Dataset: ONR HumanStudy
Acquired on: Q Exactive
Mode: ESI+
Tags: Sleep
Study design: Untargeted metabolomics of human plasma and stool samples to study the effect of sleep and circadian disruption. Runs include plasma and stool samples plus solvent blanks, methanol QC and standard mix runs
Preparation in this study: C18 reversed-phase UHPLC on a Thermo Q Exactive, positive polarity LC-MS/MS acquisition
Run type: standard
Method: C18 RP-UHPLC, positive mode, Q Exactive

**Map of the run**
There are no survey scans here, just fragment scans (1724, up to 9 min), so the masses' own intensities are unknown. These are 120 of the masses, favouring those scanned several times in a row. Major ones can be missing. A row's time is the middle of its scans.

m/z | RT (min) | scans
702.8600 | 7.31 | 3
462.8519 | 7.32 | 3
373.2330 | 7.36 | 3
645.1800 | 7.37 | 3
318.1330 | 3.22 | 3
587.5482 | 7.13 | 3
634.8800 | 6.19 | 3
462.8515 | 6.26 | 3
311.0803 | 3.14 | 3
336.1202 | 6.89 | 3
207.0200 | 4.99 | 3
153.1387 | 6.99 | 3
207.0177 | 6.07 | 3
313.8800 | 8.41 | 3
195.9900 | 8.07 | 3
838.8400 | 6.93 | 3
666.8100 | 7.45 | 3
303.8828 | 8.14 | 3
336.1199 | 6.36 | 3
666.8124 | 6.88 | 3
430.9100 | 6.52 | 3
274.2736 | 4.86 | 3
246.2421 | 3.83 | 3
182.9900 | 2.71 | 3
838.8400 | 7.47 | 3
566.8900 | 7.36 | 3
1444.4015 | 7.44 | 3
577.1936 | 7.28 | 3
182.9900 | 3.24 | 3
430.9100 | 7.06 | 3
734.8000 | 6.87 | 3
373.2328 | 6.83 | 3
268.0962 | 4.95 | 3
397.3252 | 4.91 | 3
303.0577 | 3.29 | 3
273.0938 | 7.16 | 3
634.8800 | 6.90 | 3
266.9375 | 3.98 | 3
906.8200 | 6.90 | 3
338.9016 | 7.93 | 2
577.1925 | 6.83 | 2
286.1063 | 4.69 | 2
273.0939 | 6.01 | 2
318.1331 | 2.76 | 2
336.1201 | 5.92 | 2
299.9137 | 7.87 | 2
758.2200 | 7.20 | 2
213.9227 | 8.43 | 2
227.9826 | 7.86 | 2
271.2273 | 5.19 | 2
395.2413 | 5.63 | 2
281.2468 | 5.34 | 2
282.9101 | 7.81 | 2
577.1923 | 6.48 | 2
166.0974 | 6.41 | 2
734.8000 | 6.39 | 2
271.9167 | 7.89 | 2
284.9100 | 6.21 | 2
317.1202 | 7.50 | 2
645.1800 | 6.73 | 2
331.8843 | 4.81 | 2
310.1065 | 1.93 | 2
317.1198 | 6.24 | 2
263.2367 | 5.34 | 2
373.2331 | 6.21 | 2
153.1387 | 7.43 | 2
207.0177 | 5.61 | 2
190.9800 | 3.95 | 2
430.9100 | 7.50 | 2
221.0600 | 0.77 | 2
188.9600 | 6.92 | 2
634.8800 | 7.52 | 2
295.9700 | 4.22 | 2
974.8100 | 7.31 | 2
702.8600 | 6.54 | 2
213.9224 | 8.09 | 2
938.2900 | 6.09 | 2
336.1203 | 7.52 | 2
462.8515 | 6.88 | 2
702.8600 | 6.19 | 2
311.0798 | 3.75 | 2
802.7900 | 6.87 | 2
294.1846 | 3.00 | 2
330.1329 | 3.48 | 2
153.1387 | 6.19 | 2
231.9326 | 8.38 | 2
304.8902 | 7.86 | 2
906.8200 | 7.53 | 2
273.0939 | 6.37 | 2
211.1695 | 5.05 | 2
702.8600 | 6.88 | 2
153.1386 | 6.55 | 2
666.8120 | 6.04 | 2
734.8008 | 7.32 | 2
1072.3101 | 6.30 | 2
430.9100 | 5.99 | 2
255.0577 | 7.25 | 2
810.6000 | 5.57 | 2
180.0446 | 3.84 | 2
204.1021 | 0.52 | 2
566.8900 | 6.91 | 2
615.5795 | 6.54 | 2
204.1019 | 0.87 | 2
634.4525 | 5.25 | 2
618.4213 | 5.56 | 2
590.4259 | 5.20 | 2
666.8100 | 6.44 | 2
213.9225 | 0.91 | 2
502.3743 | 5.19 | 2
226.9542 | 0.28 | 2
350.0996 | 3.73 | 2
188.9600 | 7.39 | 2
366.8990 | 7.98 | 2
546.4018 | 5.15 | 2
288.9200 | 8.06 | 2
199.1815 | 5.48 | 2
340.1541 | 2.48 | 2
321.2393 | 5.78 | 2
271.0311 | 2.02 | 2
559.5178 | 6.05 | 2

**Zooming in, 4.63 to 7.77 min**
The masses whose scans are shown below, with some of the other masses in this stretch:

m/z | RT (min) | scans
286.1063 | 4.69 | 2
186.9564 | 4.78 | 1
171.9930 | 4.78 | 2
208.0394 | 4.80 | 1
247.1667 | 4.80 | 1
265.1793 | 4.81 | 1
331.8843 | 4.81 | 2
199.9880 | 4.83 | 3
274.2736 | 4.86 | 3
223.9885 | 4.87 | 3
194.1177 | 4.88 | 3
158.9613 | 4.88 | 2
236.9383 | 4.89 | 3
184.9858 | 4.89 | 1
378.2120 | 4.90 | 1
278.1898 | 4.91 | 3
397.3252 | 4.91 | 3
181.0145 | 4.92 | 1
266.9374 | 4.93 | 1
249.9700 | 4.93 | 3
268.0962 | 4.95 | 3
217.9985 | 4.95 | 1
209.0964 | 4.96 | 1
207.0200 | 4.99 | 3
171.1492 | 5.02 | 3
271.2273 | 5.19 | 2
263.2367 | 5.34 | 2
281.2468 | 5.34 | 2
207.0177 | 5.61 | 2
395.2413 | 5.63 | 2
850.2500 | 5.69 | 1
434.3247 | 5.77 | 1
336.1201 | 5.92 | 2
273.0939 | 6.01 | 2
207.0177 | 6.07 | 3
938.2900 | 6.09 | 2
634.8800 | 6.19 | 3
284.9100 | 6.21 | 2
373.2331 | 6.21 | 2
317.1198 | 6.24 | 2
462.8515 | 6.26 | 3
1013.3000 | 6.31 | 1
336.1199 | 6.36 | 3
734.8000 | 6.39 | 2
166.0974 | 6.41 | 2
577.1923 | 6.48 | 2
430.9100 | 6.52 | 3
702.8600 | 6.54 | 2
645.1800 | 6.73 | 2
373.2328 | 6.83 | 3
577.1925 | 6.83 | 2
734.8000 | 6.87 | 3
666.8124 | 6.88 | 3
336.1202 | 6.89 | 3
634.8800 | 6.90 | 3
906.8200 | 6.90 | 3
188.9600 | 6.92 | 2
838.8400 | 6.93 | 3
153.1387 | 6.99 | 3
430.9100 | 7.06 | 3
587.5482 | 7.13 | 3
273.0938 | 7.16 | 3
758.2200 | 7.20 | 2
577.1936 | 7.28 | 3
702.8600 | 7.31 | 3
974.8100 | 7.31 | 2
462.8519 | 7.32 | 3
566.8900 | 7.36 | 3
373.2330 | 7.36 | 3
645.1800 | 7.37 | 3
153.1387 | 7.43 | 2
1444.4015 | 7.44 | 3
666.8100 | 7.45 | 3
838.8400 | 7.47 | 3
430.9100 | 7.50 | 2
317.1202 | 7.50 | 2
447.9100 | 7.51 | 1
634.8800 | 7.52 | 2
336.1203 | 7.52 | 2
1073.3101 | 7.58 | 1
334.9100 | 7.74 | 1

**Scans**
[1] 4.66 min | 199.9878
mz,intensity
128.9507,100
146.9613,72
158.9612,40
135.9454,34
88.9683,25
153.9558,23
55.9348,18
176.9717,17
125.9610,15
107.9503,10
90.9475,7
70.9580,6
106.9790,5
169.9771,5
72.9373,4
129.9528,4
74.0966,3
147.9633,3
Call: Reads as inorganic or metal-containing ion.

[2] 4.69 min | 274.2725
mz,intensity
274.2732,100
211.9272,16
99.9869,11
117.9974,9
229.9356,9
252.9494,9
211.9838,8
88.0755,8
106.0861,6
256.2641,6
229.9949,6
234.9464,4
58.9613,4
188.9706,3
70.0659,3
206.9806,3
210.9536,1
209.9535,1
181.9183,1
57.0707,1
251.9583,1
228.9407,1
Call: The ion is C16H36NO2+.

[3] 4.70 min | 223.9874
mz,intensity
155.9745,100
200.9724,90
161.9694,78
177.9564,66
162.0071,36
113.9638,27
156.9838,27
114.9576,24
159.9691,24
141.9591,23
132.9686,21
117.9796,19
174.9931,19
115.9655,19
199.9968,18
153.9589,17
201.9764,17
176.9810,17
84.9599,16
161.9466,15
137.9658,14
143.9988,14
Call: Reads as inorganic or metal-containing ion.

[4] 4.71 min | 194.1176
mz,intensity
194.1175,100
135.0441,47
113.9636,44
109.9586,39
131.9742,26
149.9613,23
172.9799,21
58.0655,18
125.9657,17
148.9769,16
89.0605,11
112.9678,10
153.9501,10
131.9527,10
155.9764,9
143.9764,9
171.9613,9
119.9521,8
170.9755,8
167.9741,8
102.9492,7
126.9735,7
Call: Best ion formula, uncertain: C11H16NO2+. Much of the strong signal is not assigned to this ion.

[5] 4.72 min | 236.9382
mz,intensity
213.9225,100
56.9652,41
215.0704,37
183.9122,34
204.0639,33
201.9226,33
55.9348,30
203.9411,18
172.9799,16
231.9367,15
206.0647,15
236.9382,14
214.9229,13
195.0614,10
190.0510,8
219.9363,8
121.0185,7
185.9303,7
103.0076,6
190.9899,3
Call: Reads as inorganic or metal-containing ion.

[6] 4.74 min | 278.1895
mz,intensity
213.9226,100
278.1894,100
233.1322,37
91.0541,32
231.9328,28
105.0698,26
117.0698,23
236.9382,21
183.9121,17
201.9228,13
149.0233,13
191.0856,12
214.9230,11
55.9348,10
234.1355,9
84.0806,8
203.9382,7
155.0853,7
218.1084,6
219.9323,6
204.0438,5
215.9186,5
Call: The ion is C20H24N+.

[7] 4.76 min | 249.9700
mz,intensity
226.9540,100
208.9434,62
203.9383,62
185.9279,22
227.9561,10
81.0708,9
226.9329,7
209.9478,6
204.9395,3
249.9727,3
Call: Reads as inorganic or metal-containing ion.

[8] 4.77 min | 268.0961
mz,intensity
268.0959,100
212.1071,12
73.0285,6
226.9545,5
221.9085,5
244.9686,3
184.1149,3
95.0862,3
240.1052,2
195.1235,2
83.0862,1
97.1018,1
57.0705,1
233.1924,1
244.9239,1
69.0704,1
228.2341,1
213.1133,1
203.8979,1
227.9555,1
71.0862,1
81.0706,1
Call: [M+H-H2O]+ of C16H15NO4; best candidate, uncertain: Coumarin 343, O=C(O)c1cc2cc3c4c(c2oc1=O)CCCN4CCC3.

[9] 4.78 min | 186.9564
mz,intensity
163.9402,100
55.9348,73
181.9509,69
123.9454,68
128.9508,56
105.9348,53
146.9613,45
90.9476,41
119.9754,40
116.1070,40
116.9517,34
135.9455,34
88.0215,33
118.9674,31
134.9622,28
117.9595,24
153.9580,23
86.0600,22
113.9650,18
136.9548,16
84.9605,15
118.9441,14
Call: Reads as inorganic or metal-containing ion.

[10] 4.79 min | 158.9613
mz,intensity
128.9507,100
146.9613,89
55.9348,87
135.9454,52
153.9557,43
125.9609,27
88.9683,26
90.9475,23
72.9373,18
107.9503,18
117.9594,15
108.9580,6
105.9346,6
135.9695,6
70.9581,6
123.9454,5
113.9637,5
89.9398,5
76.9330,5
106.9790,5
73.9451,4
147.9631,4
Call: Reads as inorganic or metal-containing ion.

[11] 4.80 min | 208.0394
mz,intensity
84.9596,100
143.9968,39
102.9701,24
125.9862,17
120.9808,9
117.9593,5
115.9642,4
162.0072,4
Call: Reads as calcium adduct ion (CaC7H10N3O2+).

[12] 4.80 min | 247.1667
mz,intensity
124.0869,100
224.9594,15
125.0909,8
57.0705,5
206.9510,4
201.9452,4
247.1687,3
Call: Best ion formula, uncertain: C12H19N6+. This scan alone may not settle the call.
Peak assignments:
- 57.0705 C4H9+
- 124.0869 C6H10N3+
- 247.1687 C12H19N6+ (precursor)

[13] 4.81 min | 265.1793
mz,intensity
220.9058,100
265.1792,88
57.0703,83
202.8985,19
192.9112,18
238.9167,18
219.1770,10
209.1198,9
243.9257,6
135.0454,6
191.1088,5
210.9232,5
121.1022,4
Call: Best ion formula, uncertain: C16H25O3+. The call may need more than this one scan.

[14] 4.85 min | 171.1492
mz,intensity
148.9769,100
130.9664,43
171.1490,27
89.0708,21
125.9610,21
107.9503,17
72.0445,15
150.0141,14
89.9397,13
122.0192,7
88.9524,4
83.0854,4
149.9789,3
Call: Best ion formula, uncertain: C9H19N2O+. Much of the strong signal is not assigned to this ion.

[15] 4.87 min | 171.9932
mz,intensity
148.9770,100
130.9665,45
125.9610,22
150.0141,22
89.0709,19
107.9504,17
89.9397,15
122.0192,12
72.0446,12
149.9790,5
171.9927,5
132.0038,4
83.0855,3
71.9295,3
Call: Reads as inorganic or metal-containing ion.

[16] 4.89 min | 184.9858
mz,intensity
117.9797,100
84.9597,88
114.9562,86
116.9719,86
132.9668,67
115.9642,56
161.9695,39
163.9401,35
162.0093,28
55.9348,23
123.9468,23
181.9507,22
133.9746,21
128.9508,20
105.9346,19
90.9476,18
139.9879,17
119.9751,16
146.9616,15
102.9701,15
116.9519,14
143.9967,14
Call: Reads as inorganic or metal-containing ion.

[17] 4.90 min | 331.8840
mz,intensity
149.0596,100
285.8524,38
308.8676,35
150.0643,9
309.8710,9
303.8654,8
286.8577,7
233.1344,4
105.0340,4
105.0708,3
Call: Reads as inorganic or metal-containing ion.

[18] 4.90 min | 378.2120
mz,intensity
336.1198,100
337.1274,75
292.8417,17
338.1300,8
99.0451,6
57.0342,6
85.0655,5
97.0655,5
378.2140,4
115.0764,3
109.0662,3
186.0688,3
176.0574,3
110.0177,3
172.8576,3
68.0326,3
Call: Best ion formula, uncertain: C17H32NO8+. The call may need more than this one scan. Much of the strong signal is not assigned to this ion.

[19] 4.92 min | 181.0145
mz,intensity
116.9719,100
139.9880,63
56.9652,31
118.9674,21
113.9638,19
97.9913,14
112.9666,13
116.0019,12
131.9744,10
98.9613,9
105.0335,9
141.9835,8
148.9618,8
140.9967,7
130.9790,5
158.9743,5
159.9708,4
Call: Reads as inorganic or metal-containing ion.

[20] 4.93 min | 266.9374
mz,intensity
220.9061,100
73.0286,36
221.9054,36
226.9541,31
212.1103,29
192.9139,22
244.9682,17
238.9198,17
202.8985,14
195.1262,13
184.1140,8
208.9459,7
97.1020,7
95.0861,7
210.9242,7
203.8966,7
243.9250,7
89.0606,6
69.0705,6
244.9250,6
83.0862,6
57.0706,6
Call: Reads as inorganic or metal-containing ion.

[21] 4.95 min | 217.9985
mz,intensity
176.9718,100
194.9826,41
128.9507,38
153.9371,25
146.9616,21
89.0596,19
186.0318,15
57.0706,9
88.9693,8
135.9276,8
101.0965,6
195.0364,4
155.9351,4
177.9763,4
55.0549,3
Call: Reads as inorganic or metal-containing ion.

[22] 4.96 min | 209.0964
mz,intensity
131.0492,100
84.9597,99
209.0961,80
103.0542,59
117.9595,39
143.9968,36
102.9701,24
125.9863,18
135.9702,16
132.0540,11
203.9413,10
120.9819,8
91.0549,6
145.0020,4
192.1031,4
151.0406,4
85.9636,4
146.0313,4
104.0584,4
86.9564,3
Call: C15H13O+; most likely C15H12O as [M+H]+. No structure assigned. Much of the strong signal is not assigned to this ion.

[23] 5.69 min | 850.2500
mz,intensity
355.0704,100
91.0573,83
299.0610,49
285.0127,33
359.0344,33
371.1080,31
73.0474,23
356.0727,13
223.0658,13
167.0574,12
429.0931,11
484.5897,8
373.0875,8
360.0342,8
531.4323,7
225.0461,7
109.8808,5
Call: Reads as siloxane background ion.

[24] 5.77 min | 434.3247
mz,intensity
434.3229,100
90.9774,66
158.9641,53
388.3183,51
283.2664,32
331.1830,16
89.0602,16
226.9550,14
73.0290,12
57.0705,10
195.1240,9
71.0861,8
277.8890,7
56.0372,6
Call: Precursor loses CH2O2 to 388.3183.

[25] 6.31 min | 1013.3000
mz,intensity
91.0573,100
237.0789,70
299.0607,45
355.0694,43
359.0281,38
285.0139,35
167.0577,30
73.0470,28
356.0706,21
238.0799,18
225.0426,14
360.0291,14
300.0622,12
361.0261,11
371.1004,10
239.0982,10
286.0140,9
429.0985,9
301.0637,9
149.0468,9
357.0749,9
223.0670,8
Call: Reads as siloxane background ion.

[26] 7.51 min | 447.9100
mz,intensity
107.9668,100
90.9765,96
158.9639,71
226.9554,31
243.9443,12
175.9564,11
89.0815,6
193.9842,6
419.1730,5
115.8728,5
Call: Reads as inorganic or metal-containing ion.

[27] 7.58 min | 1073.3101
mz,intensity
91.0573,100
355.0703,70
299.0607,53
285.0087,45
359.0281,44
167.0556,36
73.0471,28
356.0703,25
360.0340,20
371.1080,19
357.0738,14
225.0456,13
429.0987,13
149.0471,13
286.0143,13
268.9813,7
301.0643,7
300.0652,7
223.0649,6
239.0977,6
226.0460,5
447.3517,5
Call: Reads as siloxane background ion.

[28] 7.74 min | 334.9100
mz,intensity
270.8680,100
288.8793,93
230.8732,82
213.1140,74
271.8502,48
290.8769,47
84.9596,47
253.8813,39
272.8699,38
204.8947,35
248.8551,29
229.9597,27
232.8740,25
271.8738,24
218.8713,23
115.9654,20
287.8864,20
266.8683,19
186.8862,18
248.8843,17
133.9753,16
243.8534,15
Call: Reads as inorganic or metal-containing ion.

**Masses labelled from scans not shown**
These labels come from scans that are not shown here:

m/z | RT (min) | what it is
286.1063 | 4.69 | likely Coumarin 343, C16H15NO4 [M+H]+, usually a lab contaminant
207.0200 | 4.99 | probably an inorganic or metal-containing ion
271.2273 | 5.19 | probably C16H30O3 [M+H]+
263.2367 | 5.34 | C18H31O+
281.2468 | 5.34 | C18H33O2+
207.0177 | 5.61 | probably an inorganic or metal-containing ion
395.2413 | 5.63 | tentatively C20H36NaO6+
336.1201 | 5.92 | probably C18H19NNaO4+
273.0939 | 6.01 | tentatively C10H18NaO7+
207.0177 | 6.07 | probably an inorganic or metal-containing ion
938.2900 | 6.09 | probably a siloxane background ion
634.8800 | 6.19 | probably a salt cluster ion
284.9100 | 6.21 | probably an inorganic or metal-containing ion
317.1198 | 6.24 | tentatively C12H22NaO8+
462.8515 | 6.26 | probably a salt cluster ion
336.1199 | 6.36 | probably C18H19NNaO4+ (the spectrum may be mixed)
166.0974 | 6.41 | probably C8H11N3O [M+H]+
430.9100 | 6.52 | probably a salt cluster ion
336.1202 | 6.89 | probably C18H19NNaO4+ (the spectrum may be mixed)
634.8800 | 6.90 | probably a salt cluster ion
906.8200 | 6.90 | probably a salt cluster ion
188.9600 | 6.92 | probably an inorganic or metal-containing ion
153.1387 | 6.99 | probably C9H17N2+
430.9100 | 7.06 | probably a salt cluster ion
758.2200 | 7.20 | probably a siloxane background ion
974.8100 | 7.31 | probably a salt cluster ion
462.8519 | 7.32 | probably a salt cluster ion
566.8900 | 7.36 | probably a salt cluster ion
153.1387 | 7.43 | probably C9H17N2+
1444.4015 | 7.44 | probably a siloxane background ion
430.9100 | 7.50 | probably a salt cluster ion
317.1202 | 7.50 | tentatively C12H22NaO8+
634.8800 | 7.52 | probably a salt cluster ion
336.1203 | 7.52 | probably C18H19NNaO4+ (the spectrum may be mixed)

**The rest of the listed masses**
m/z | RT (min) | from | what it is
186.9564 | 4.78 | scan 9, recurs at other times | probably an inorganic or metal-containing ion (perhaps background, or a peak's tail)
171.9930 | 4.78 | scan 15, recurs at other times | probably an inorganic or metal-containing ion (perhaps background, or a peak's tail)
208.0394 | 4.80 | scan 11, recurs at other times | probably a calcium adduct ion (perhaps background, or a peak's tail)
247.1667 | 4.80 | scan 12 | tentatively C12H19N6+
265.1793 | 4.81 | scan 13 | tentatively C16H25O3+
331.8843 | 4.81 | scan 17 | probably an inorganic or metal-containing ion
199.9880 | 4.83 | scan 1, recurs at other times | probably an inorganic or metal-containing ion (perhaps background, or a peak's tail)
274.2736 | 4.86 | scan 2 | probably C16H36NO2+
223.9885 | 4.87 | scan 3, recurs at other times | probably an inorganic or metal-containing ion (perhaps background, or a peak's tail)
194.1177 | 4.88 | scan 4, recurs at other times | tentatively C11H16NO2+ (the spectrum may be mixed) (perhaps background, or a peak's tail)
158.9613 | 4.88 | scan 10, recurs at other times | probably an inorganic or metal-containing ion (perhaps background, or a peak's tail)
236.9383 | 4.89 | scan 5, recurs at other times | probably an inorganic or metal-containing ion (perhaps background, or a peak's tail)
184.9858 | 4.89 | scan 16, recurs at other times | probably an inorganic or metal-containing ion (perhaps background, or a peak's tail)
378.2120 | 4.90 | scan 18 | tentatively C17H32NO8+ (the spectrum may be mixed)
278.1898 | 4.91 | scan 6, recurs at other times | probably C20H24N+ (perhaps background, or a peak's tail)
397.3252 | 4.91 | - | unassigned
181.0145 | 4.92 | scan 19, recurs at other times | probably an inorganic or metal-containing ion (perhaps background, or a peak's tail)
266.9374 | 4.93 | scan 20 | probably an inorganic or metal-containing ion
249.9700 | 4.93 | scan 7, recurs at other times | probably an inorganic or metal-containing ion (perhaps background, or a peak's tail)
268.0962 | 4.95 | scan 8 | tentatively Coumarin 343, C16H15NO4 [M+H-H2O]+, usually a lab contaminant
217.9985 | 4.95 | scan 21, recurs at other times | probably an inorganic or metal-containing ion (perhaps background, or a peak's tail)
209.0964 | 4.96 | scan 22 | probably C15H12O [M+H]+ (the spectrum may be mixed)
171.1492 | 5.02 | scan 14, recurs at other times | tentatively C9H19N2O+ (the spectrum may be mixed) (perhaps background, or a peak's tail)
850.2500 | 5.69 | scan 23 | probably a siloxane background ion
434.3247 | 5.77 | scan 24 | unassigned
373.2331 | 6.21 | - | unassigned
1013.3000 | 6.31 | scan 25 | probably a siloxane background ion
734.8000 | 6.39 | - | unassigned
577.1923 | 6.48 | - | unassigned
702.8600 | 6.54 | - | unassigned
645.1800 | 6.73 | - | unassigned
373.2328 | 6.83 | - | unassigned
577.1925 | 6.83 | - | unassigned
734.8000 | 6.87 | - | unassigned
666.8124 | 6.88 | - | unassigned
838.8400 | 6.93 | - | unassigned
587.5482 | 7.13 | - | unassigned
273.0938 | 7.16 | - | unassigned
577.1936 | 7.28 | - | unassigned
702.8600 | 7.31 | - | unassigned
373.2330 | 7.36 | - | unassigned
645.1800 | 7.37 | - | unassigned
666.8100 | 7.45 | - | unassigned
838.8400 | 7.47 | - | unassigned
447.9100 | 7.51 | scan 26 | probably an inorganic or metal-containing ion
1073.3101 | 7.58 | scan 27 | probably a siloxane background ion
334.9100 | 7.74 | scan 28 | probably an inorganic or metal-containing ion